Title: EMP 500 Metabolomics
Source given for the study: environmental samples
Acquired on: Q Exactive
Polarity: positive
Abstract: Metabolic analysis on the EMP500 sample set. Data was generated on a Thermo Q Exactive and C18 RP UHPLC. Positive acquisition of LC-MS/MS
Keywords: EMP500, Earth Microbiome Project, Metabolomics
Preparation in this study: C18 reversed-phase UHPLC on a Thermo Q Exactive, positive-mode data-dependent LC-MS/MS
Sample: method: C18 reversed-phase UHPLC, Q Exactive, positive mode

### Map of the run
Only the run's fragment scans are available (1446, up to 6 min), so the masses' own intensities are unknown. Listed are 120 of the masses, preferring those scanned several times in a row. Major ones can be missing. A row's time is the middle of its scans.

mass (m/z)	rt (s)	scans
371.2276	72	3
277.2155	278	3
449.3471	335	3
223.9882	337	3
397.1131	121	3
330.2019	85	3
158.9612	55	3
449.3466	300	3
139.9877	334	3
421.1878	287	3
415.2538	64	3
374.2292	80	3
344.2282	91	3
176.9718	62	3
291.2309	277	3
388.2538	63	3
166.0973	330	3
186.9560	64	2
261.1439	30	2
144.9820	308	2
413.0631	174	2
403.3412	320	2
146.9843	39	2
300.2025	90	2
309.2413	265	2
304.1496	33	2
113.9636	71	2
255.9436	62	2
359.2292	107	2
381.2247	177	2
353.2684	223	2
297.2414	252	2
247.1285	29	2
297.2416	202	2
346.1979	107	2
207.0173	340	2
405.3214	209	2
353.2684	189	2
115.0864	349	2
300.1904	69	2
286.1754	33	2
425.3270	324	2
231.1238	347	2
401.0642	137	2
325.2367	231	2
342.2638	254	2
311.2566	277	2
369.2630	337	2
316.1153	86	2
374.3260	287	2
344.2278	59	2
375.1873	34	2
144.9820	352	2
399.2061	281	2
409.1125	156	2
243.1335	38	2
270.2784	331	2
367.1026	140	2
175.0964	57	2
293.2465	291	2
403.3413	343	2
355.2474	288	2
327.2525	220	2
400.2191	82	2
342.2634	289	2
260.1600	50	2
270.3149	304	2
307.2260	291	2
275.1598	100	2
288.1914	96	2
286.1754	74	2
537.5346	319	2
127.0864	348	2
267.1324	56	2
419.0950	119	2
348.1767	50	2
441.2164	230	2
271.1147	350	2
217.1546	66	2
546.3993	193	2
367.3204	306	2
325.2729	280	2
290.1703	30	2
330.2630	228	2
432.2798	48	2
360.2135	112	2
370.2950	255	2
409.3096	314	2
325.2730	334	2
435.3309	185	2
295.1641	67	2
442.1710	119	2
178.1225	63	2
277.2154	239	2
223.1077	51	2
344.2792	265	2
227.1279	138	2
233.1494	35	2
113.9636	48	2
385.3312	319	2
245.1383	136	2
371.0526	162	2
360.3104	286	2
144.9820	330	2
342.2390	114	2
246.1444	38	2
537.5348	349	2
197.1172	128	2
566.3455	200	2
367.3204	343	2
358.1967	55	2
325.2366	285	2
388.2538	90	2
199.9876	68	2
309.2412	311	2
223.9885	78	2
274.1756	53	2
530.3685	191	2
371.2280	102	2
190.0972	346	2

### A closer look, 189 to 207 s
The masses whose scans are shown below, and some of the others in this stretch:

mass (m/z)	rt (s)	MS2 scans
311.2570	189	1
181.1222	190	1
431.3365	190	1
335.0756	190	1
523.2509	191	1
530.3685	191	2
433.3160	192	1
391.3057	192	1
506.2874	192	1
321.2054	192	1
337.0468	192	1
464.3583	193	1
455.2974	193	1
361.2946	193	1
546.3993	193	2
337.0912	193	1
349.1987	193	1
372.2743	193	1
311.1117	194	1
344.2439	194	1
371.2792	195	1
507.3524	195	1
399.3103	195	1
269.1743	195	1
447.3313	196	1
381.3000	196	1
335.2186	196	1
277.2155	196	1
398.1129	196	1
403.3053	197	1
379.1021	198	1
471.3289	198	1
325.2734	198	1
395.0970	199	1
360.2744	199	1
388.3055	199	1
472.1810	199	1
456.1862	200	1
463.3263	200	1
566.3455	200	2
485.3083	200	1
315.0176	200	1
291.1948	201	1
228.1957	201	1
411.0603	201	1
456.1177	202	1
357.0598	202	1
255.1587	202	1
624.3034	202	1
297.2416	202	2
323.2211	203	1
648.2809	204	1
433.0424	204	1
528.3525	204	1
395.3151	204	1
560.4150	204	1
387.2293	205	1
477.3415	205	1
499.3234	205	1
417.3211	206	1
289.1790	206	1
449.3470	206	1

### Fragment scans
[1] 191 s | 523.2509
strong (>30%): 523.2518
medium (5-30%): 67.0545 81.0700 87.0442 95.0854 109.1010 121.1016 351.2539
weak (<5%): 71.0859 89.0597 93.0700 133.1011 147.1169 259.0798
Ranked ion formulas (unconfirmed): C27H39O10+, score 0.37; C25H40NaO10+, score 0.26. By mass alone: 147.1169 C11H15+, 133.1011 C10H13+, 121.1016 C9H13+, 109.1010 C8H13+, 95.0854 C7H11+, 93.0700 C7H9+, 89.0597 C4H9O2+, 87.0442 C4H7O2+, 81.0700 C6H9+, 71.0859 C5H11+, 67.0545 C5H7+. Commonly read as 89.0597 (polyethylene glycol unit), though other structures fit.

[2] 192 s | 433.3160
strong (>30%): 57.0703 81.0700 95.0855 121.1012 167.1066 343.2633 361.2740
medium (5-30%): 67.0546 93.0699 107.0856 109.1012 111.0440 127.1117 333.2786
Ranked ion formulas (unconfirmed): C23H45O7+, score 0.73. Top candidate: [M+H]+ of C23H44O7. If C23H45O7+: fragment formulas: 361.2740 C23H37O3+, 343.2633 C23H35O2+, 333.2786 C22H37O2+, 167.1066 C10H15O2+, 127.1117 C8H15O+, 121.1012 C9H13+, 111.0440 C6H7O2+, 109.1012 C8H13+, 107.0856 C8H11+, 95.0855 C7H11+, 93.0699 C7H9+, 81.0700 C6H9+, 67.0546 C5H7+, 57.0703 C4H9+.

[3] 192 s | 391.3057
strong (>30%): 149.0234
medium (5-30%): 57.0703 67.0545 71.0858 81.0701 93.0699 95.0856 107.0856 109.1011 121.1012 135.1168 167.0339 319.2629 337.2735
Likely formula C21H42O6 ([M+H]+, ion C21H43O6+). (p = 0.82).
Assigned peaks:
  57.0703 = C4H9+
  67.0545 = C5H7+
  71.0858 = C5H11+
  81.0701 = C6H9+
  93.0699 = C7H9+
  95.0856 = C7H11+
  107.0856 = C8H11+
  109.1011 = C8H13+
  121.1012 = C9H13+
  135.1168 = C10H15+
  319.2629 = C21H35O2+
  337.2735 = C21H37O3+ loss of 3 H2O

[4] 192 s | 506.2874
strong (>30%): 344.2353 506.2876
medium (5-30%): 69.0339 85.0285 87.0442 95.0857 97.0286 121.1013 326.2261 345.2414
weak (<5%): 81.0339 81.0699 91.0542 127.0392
A weak lead: PC 16:1;O, C24H46NO9P, [M+H-H2O]+. This scan alone may not settle the call. (p = 0.62).
Assigned peaks:
  69.0339 = C4H5O+
  85.0285 = C4H5O2+
  87.0442 = C4H7O2+
  91.0542 = C7H7+
  95.0857 = C7H11+
  97.0286 = C5H5O2+
  121.1013 = C9H13+
  344.2353 = C18H35NO3P+ loss of C6H10O5
  506.2876 = C24H45NO8P+ precursor

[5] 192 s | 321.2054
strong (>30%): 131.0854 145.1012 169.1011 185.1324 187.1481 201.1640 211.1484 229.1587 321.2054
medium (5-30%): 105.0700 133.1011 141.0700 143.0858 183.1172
Likely formula C19H28O4 ([M+H]+, ion C19H29O4+). (p = 0.78).
Assigned peaks:
  105.0700 = C8H9+
  131.0854 = C10H11+ loss of C9H18O4
  133.1011 = C10H13+ loss of C9H16O4
  141.0700 = C11H9+
  143.0858 = C11H11+ loss of C8H18O4
  145.1012 = C11H13+ loss of C8H16O4
  169.1011 = C13H13+
  185.1324 = C14H17+ loss of C5H12O4
  187.1481 = C14H19+ loss of C5H10O4
  201.1640 = C15H21+ loss of C4H8O4
  211.1484 = C16H19+
  229.1587 = C16H21O+ loss of C3H8O3
  321.2054 = C19H29O4+ precursor

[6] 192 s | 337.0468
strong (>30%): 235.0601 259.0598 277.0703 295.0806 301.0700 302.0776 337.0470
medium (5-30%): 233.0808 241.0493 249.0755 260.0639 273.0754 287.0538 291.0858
Likely formula C16H13ClO6 ([M+H]+, ion C16H14ClO6+). (p = 0.91).
Assigned peaks:
  233.0808 = C13H13O4+ loss of C3HClO2
  235.0601 = C12H11O5+ loss of C4H3ClO
  241.0493 = C14H9O4+ loss of C2H5ClO2
  249.0755 = C13H13O5+ loss of C3HClO
  259.0598 = C14H11O5+ loss of C2H3ClO
  273.0754 = C15H13O5+ loss of CHClO
  277.0703 = C14H13O6+ loss of C2HCl
  287.0538 = C15H11O6+ loss of CH3Cl
  301.0700 = C16H13O6+ loss of HCl
  302.0776 = C16H14O6+•
  337.0470 = C16H14ClO6+ precursor

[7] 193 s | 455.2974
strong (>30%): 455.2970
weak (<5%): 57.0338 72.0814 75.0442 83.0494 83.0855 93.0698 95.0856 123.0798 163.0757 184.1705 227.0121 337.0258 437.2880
Ranked ion formulas (unconfirmed): C20H43N2O9+, score 0.16. Mass differences fit H2O to 437.2880. By mass alone: 95.0856 C7H11+, 93.0698 C7H9+, 83.0855 C6H11+, 83.0494 C5H7O+, 75.0442 C3H7O2+, 72.0814 C4H10N+, 57.0338 C3H5O+.

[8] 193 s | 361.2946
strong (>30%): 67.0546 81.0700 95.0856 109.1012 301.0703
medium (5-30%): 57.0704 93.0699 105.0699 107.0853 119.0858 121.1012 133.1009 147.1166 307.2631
Likely formula C20H40O5 ([M+H]+, ion C20H41O5+). (p = 0.93). Class: Prenol lipids.
Assigned peaks:
  57.0704 = C4H9+
  67.0546 = C5H7+
  81.0700 = C6H9+
  93.0699 = C7H9+
  95.0856 = C7H11+
  105.0699 = C8H9+
  107.0853 = C8H11+
  109.1012 = C8H13+
  119.0858 = C9H11+
  121.1012 = C9H13+
  133.1009 = C10H13+
  147.1166 = C11H15+
  307.2631 = C20H35O2+ loss of 3 H2O

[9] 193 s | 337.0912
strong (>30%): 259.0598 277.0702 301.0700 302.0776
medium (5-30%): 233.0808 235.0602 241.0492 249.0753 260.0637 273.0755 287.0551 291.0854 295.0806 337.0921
Composition C16H17O8+; not identified further. (p = 1.00).
Assigned peaks:
  233.0808 = C13H13O4+ loss of C3H4O4
  235.0602 = C12H11O5+ loss of C4H6O3
  241.0492 = C14H9O4+
  249.0753 = C13H13O5+ loss of C3H4O3
  259.0598 = C14H11O5+ loss of C2H6O3
  273.0755 = C15H13O5+ loss of CH2O2 + H2O
  277.0702 = C14H13O6+ loss of C2H4O2
  287.0551 = C15H11O6+
  291.0854 = C15H15O6+ loss of CH2O2
  295.0806 = C14H15O7+ loss of C2H2O
  301.0700 = C16H13O6+ loss of 2 H2O
  302.0776 = C16H14O6+•
  337.0921 = C16H17O8+ precursor

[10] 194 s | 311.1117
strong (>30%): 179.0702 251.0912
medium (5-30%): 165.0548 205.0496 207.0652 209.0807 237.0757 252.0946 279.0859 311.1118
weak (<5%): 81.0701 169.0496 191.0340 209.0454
Tentative composition C15H19O7+. (p = 0.76).
Assigned peaks:
  165.0548 = C9H9O3+ loss of C6H10O4
  179.0702 = C10H11O3+ loss of C5H8O4
  205.0496 = C11H9O4+ loss of C4H10O3
  207.0652 = C11H11O4+ loss of C4H8O3
  209.0807 = C11H13O4+ loss of C4H6O3
  237.0757 = C12H13O5+ loss of C3H6O2
  251.0912 = C13H15O5+ loss of C2H4O2
  279.0859 = C14H15O6+ loss of CH4O
  311.1118 = C15H19O7+ precursor

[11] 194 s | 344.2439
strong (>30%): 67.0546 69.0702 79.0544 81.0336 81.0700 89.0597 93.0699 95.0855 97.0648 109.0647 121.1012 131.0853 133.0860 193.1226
Composition C18H34NO5+; not identified further. (p = 1.00).
Assigned peaks:
  67.0546 = C5H7+
  69.0702 = C5H9+
  79.0544 = C6H7+
  81.0336 = C5H5O+
  81.0700 = C6H9+
  93.0699 = C7H9+
  95.0855 = C7H11+
  97.0648 = C6H9O+
  109.0647 = C7H9O+
  121.1012 = C9H13+
  131.0853 = C10H11+

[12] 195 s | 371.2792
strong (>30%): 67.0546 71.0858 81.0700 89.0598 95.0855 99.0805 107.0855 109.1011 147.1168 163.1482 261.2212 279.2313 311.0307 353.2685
Composition C21H39O5+; not identified further. (p = 1.00).
Assigned peaks:
  67.0546 = C5H7+
  71.0858 = C5H11+
  81.0700 = C6H9+
  95.0855 = C7H11+
  99.0805 = C6H11O+
  107.0855 = C8H11+
  109.1011 = C8H13+
  147.1168 = C11H15+
  163.1482 = C12H19+
  261.2212 = C18H29O+
  279.2313 = C18H31O2+ loss of C3H8O3
  353.2685 = C21H37O4+ loss of H2O

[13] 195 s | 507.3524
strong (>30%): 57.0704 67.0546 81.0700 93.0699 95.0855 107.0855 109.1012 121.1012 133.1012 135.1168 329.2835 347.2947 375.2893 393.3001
Ranked ion formulas (unconfirmed): C26H51O9+, score 0.72. Top candidate: [M+H]+ of C26H50O9. If C26H51O9+: assigned product ions: 393.3001 C24H41O4+, 375.2893 C24H39O3+, 347.2947 C23H39O2+, 329.2835 C23H37O+, 135.1168 C10H15+, 133.1012 C10H13+, 121.1012 C9H13+, 109.1012 C8H13+, 107.0855 C8H11+, 95.0855 C7H11+, 93.0699 C7H9+, 81.0700 C6H9+, 67.0546 C5H7+, 57.0704 C4H9+.

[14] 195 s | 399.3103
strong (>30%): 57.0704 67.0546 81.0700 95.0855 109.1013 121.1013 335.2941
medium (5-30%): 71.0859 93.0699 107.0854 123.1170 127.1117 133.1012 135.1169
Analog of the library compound (O=C(O)CCCCCCCCCCC(=O)CCCCC(=O)O); mass difference +84.0939, +C6H12. (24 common, 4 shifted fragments) So [M+H]+ of C23H42O5. The formula is firmer than the structure.
Assigned peaks:
  67.0546 = C5H7+
  81.0700 = C6H9+
  93.0699 = C7H9+
  95.0855 = C7H11+
  107.0854 = C8H11+
  109.1013 = C8H13+
  121.1013 = C9H13+
  123.1170 = C9H15+
  133.1012 = C10H13+
  135.1169 = C10H15+
  335.2941 = C22H39O2+ loss of CH2O2 + H2O

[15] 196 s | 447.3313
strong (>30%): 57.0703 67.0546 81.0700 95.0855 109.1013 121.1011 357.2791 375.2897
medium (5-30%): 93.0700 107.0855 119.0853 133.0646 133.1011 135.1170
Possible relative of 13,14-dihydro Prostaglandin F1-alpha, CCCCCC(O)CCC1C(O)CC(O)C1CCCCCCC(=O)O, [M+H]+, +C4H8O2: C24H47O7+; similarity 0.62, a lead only. Ranked ion formulas (unconfirmed): C24H47O7+, score 0.63; C25H43N4O3+, score 0.36. Top candidate: [M+H]+ of C24H46O7. If C24H47O7+: assigned ions: 375.2897 C24H39O3+, 357.2791 C24H37O2+, 135.1170 C10H15+, 133.1011 C10H13+, 133.0646 C9H9O+, 121.1011 C9H13+, 119.0853 C9H11+, 109.1013 C8H13+, 107.0855 C8H11+, 95.0855 C7H11+, 93.0700 C7H9+, 81.0700 C6H9+, 67.0546 C5H7+, 57.0703 C4H9+.

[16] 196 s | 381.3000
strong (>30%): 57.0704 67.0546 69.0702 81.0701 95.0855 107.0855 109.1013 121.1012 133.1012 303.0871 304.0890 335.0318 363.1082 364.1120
Comes out with scan 14, and together they fit one molecule, C23H42O5, as [M+H]+ there and [M+H-H2O]+ here. That would make the ion C23H41O4+.
Assigned peaks:
  57.0704 = C4H9+
  67.0546 = C5H7+
  69.0702 = C5H9+
  81.0701 = C6H9+
  95.0855 = C7H11+
  107.0855 = C8H11+
  109.1013 = C8H13+
  121.1012 = C9H13+
  133.1012 = C10H13+

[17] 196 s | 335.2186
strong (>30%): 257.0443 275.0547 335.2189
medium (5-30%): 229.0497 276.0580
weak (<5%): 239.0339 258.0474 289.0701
Composition C18H32NaO4+; not identified further. This ion alone may not settle the call. Some main peaks are unassigned, so the spectrum may be mixed.

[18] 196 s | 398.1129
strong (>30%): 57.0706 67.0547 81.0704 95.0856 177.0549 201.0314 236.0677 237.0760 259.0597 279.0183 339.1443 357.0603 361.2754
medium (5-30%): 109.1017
By mass alone: 109.1017 C8H13+, 95.0856 C7H11+, 81.0704 C6H9+, 67.0547 C5H7+, 57.0706 C4H9+.

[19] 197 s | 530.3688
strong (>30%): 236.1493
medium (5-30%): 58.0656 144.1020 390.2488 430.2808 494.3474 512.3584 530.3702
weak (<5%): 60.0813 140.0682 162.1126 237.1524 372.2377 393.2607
A weak lead: LDGTS 18:2;O2, C28H51NO8, [M+H]+. (p = 0.60).
Assigned peaks:
  58.0656 = C3H8N+
  144.1020 = C7H14NO2+
  236.1493 = C10H22NO5+
  372.2377 = C19H34NO6+ loss of C9H18O2
  390.2488 = C19H36NO7+ loss of C9H16O
  430.2808 = C22H40NO7+ loss of C6H12O
  494.3474 = C28H48NO6+ loss of 2 H2O
  512.3584 = C28H50NO7+ loss of H2O
  530.3702 = C28H52NO8+ precursor

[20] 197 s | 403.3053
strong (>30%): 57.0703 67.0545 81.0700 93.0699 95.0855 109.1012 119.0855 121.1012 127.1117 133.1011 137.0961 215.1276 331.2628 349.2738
A weak lead: FA 22:1;O4, C22H42O6, [M+H]+. (p = 0.50).
Assigned peaks:
  57.0703 = C4H9+
  67.0545 = C5H7+
  81.0700 = C6H9+
  93.0699 = C7H9+
  95.0855 = C7H11+
  109.1012 = C8H13+
  119.0855 = C9H11+
  121.1012 = C9H13+
  127.1117 = C8H15O+
  133.1011 = C10H13+
  137.0961 = C9H13O+
  215.1276 = C11H19O4+ loss of C11H24O2
  331.2628 = C22H35O2+
  349.2738 = C22H37O3+ loss of 3 H2O

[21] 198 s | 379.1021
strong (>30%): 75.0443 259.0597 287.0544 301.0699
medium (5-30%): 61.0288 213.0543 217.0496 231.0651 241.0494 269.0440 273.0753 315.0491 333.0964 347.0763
Composition C18H19O9+; not identified further. (p = 0.97).
Assigned peaks:
  61.0288 = C2H5O2+
  75.0443 = C3H7O2+
  213.0543 = C13H9O3+ loss of C5H10O6
  217.0496 = C12H9O4+ loss of C6H10O5
  231.0651 = C13H11O4+ loss of C5H8O5
  241.0494 = C14H9O4+ loss of C4H10O5
  259.0597 = C14H11O5+ loss of C4H8O4
  269.0440 = C15H9O5+
  273.0753 = C15H13O5+ loss of C3H6O4
  287.0544 = C15H11O6+ loss of C3H8O3
  301.0699 = C16H13O6+ loss of C2H6O3
  315.0491 = C16H11O7+
  333.0964 = C17H17O7+ loss of CH2O2
  347.0763 = C17H15O8+ loss of CH4O

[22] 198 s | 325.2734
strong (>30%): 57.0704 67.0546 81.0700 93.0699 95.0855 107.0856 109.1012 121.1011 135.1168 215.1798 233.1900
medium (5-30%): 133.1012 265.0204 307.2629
Level 3: related to FA 20:3;O2, with +H2 -O (-13.9793 Da). (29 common, 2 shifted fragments) That gives C20H36O3 ([M+H]+). Reads as a carbonyl reduced to CH2. The link is tentative.
Assigned peaks:
  57.0704 = C4H9+
  67.0546 = C5H7+
  81.0700 = C6H9+
  93.0699 = C7H9+
  95.0855 = C7H11+
  107.0856 = C8H11+
  109.1012 = C8H13+
  121.1011 = C9H13+
  133.1012 = C10H13+
  135.1168 = C10H15+ loss of C10H22O3

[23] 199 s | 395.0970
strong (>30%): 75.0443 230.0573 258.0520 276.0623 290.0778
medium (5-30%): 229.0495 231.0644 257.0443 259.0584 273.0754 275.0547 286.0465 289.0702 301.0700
Likely formula C18H18O10 ([M+H]+, ion C18H19O10+). (p = 0.98).
Assigned peaks:
  75.0443 = C3H7O2+
  229.0495 = C13H9O4+ loss of C5H10O6
  230.0573 = C13H10O4+•
  231.0644 = C13H11O4+ loss of C5H8O6
  257.0443 = C14H9O5+ loss of C4H10O5
  258.0520 = C14H10O5+•
  273.0754 = C15H13O5+ loss of C3H6O5
  275.0547 = C14H11O6+ loss of C4H8O4
  276.0623 = C14H12O6+•
  286.0465 = C15H10O6+•
  289.0702 = C15H13O6+ loss of C3H6O4
  290.0778 = C15H14O6+•
  301.0700 = C16H13O6+ loss of C2H6O4

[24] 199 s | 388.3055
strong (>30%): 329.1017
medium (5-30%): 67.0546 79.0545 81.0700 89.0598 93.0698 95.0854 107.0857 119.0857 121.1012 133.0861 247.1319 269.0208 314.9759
Likely formula C21H38O5 ([M+NH4]+, ion C21H42NO5+). (p = 0.86).
Assigned peaks:
  67.0546 = C5H7+
  79.0545 = C6H7+
  81.0700 = C6H9+
  93.0698 = C7H9+
  95.0854 = C7H11+
  107.0857 = C8H11+
  119.0857 = C9H11+
  121.1012 = C9H13+

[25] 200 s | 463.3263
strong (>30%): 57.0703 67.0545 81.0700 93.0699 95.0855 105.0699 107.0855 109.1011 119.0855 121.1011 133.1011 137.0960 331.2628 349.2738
Tentative composition C24H47O8+. This ion alone may not settle the call. (p = 0.76).
Assigned peaks:
  57.0703 = C4H9+
  67.0545 = C5H7+
  81.0700 = C6H9+
  93.0699 = C7H9+
  95.0855 = C7H11+
  105.0699 = C8H9+
  107.0855 = C8H11+
  109.1011 = C8H13+
  119.0855 = C9H11+
  121.1011 = C9H13+
  133.1011 = C10H13+
  137.0960 = C9H13O+
  331.2628 = C22H35O2+
  349.2738 = C22H37O3+

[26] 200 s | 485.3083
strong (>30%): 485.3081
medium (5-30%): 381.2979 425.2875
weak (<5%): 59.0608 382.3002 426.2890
Tentative composition C24H46NaO8+. (p = 0.77).
Chance of each structure for C24H46O8 [M+Na]+:
  CCCCCCCCCCCCCCCC(=O)OC(COC(C)=O)C(O)C(O)C(O)CO (7%)
  Tetrasclerol B, CCCCCCCC(O)C(O)CCC(O)C(O)CCCC(CCCCC(=O)O)OC(C)=O (4%)
  none of these (89%)
Assigned peaks:
  425.2875 = C22H42NaO6+ loss of C2H4O2
  485.3081 = C24H46NaO8+ precursor

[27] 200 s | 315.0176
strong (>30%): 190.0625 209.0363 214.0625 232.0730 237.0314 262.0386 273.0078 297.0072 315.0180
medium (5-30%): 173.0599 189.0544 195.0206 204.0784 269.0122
Tentative composition C14H13Cl2O4+. (p = 0.70).
Assigned peaks:
  173.0599 = C11H9O2+ loss of C3H4Cl2O2
  189.0544 = C11H9O3+ loss of C3H4Cl2O
  190.0625 = C11H10O3+•
  195.0206 = C10H8ClO2+ loss of C4H5ClO2
  204.0784 = C12H12O3+•
  209.0363 = C11H10ClO2+ loss of C3H3ClO2
  214.0625 = C13H10O3+•
  232.0730 = C13H12O4+•
  237.0314 = C12H10ClO3+ loss of C2H3ClO
  262.0386 = C14H11ClO3+•
  269.0122 = C13H11Cl2O2+ loss of CH2O2
  273.0078 = C12H11Cl2O3+ loss of C2H2O
  297.0072 = C14H11Cl2O3+ loss of H2O
  315.0180 = C14H13Cl2O4+ precursor

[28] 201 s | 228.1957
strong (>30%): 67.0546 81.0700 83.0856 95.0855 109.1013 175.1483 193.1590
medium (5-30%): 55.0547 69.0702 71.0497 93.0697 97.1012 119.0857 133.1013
Composition C13H26NO2+; not identified further. (p = 1.00).
Assigned peaks:
  55.0547 = C4H7+ loss of C9H19NO2
  67.0546 = C5H7+ loss of C8H19NO2
  69.0702 = C5H9+ loss of C8H17NO2
  71.0497 = C4H7O+ loss of C9H19NO
  81.0700 = C6H9+ loss of C7H17NO2
  83.0856 = C6H11+ loss of C7H15NO2
  93.0697 = C7H9+
  95.0855 = C7H11+ loss of C6H15NO2
  97.1012 = C7H13+ loss of C6H13NO2
  109.1013 = C8H13+ loss of C5H13NO2
  119.0857 = C9H11+
  133.1013 = C10H13+
  175.1483 = C13H19+ loss of 2 H2O + NH3
  193.1590 = C13H21O+ loss of H2O + NH3

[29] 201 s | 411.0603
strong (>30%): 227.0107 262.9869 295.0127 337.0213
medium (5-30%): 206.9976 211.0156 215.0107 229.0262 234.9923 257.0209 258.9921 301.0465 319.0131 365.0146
Reads as metal adduct ion. (p = 0.56)

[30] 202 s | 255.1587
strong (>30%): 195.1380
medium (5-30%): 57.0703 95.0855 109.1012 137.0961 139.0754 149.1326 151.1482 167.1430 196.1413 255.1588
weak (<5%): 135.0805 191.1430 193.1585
Composition C14H23O4+; not identified further. (p = 0.99).
Assigned peaks:
  57.0703 = C4H9+ loss of C10H14O4
  95.0855 = C7H11+ loss of C7H12O4
  109.1012 = C8H13+ loss of C6H10O4
  137.0961 = C9H13O+ loss of C5H10O3
  139.0754 = C8H11O2+ loss of C6H12O2
  149.1326 = C11H17+ loss of C3H6O4
  151.1482 = C11H19+ loss of C3H4O4
  167.1430 = C11H19O+ loss of C3H4O3
  193.1585 = C13H21O+ loss of CH2O3
  195.1380 = C12H19O2+ loss of C2H4O2
  255.1588 = C14H23O4+ precursor

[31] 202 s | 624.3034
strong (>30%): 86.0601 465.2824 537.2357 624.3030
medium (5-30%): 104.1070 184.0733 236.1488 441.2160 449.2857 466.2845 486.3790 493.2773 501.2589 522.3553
By mass alone: 104.1070 C5H14NO+, 86.0601 C4H8NO+.

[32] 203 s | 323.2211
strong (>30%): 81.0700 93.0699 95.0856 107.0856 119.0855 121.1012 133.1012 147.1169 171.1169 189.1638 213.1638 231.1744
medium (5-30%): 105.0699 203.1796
Composition C19H31O4+; not identified further. (p = 1.00).
Assigned peaks:
  81.0700 = C6H9+
  93.0699 = C7H9+
  95.0856 = C7H11+
  105.0699 = C8H9+
  107.0856 = C8H11+
  119.0855 = C9H11+
  121.1012 = C9H13+
  133.1012 = C10H13+ loss of C9H18O4
  147.1169 = C11H15+ loss of C8H16O4
  171.1169 = C13H15+
  189.1638 = C14H21+ loss of C5H10O4
  203.1796 = C15H23+ loss of C4H8O4
  213.1638 = C16H21+
  231.1744 = C16H23O+ loss of C3H8O3

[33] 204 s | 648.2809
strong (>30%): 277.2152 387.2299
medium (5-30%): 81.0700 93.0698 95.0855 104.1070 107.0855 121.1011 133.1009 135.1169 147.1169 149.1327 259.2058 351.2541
Ranked ion formulas (unconfirmed): C36H42NO10+, score 0.14. By mass alone: 149.1327 C11H17+, 147.1169 C11H15+, 135.1169 C10H15+, 133.1009 C10H13+, 121.1011 C9H13+, 107.0855 C8H11+, 104.1070 C5H14NO+, 95.0855 C7H11+, 93.0698 C7H9+, 81.0700 C6H9+. Commonly read as 104.1070 (choline), though other structures fit.

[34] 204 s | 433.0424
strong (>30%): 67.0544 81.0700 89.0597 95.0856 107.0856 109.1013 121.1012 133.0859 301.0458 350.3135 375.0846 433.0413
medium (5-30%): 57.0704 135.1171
By mass alone: 135.1171 C10H15+, 121.1012 C9H13+, 109.1013 C8H13+, 107.0856 C8H11+, 95.0856 C7H11+, 89.0597 C4H9O2+, 81.0700 C6H9+, 67.0544 C5H7+, 57.0704 C4H9+. Commonly read as 89.0597 (polyethylene glycol unit), though other structures fit.

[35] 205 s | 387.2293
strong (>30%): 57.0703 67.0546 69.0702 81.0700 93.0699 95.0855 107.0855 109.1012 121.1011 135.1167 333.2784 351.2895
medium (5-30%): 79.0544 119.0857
By mass alone: 135.1167 C10H15+, 121.1011 C9H13+, 119.0857 C9H11+, 109.1012 C8H13+, 107.0855 C8H11+, 95.0855 C7H11+, 93.0699 C7H9+, 81.0700 C6H9+, 79.0544 C6H7+, 69.0702 C5H9+, 67.0546 C5H7+, 57.0703 C4H9+.

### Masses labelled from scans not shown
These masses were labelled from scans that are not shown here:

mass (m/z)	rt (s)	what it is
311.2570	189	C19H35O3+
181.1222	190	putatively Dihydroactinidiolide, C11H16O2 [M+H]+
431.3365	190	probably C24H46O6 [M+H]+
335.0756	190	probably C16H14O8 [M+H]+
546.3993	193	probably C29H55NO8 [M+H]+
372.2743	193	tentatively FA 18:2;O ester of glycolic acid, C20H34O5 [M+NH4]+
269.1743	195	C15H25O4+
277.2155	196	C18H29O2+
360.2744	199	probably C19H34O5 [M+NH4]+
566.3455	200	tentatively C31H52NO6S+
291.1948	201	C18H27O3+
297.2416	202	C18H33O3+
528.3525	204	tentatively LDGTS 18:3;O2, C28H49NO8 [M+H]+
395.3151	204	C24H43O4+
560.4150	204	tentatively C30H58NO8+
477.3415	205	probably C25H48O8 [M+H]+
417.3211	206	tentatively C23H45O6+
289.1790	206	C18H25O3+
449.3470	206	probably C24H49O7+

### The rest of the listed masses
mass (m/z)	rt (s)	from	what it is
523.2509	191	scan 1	unlabelled
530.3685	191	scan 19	tentatively LDGTS 18:2;O2, C28H51NO8 [M+H]+
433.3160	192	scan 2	unlabelled
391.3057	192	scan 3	probably C21H42O6 [M+H]+
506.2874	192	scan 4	tentatively PC 16:1;O, C24H46NO9P [M+H-H2O]+
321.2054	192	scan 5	probably C19H28O4 [M+H]+
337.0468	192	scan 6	probably C16H13ClO6 [M+H]+
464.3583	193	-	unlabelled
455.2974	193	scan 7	unlabelled
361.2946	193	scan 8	probably C20H40O5 [M+H]+
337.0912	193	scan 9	C16H17O8+
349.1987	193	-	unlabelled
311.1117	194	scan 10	tentatively C15H19O7+
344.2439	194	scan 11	C18H34NO5+
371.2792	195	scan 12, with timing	probably [M+H]+ of the molecule that gives 388.3055 (C21H38O5)
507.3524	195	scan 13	unlabelled
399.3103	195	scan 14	probably C23H42O5 [M+H]+
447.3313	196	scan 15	unlabelled
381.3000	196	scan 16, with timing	probably [M+H-H2O]+ of the molecule that gives 399.3103 (C23H42O5)
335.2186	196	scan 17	probably C18H32NaO4+ (the spectrum may be mixed)
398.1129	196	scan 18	unlabelled
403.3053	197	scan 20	tentatively FA 22:1;O4, C22H42O6 [M+H]+
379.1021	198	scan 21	C18H19O9+
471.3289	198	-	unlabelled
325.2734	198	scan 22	probably C20H36O3 [M+H]+
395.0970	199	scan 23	probably C18H18O10 [M+H]+
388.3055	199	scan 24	probably C21H38O5 [M+NH4]+
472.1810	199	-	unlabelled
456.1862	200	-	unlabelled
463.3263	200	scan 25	tentatively C24H47O8+
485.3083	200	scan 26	tentatively C24H46NaO8+
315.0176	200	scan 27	tentatively C14H13Cl2O4+
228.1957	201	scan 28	C13H26NO2+
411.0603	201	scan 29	probably a metal adduct ion
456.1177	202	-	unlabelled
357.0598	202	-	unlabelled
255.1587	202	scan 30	C14H23O4+
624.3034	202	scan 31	unlabelled
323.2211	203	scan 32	C19H31O4+
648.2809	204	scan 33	unlabelled
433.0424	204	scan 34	unlabelled
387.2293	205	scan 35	unlabelled
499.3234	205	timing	probably [M+Na]+ of the molecule that gives 477.3415 (C25H48O8)

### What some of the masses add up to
- At 195 s, 2 masses probably come from one molecule, C23H42O5: 399.3103 [M+H]+ and 381.3000 [M+H-H2O]+.
- At 199 s, 2 masses probably come from one molecule, C21H38O5: 388.3055 [M+NH4]+ and 371.2792 [M+H]+.
- At 205 s, 2 masses probably come from one molecule, C25H48O8: 477.3415 [M+H]+ and 499.3234 [M+Na]+.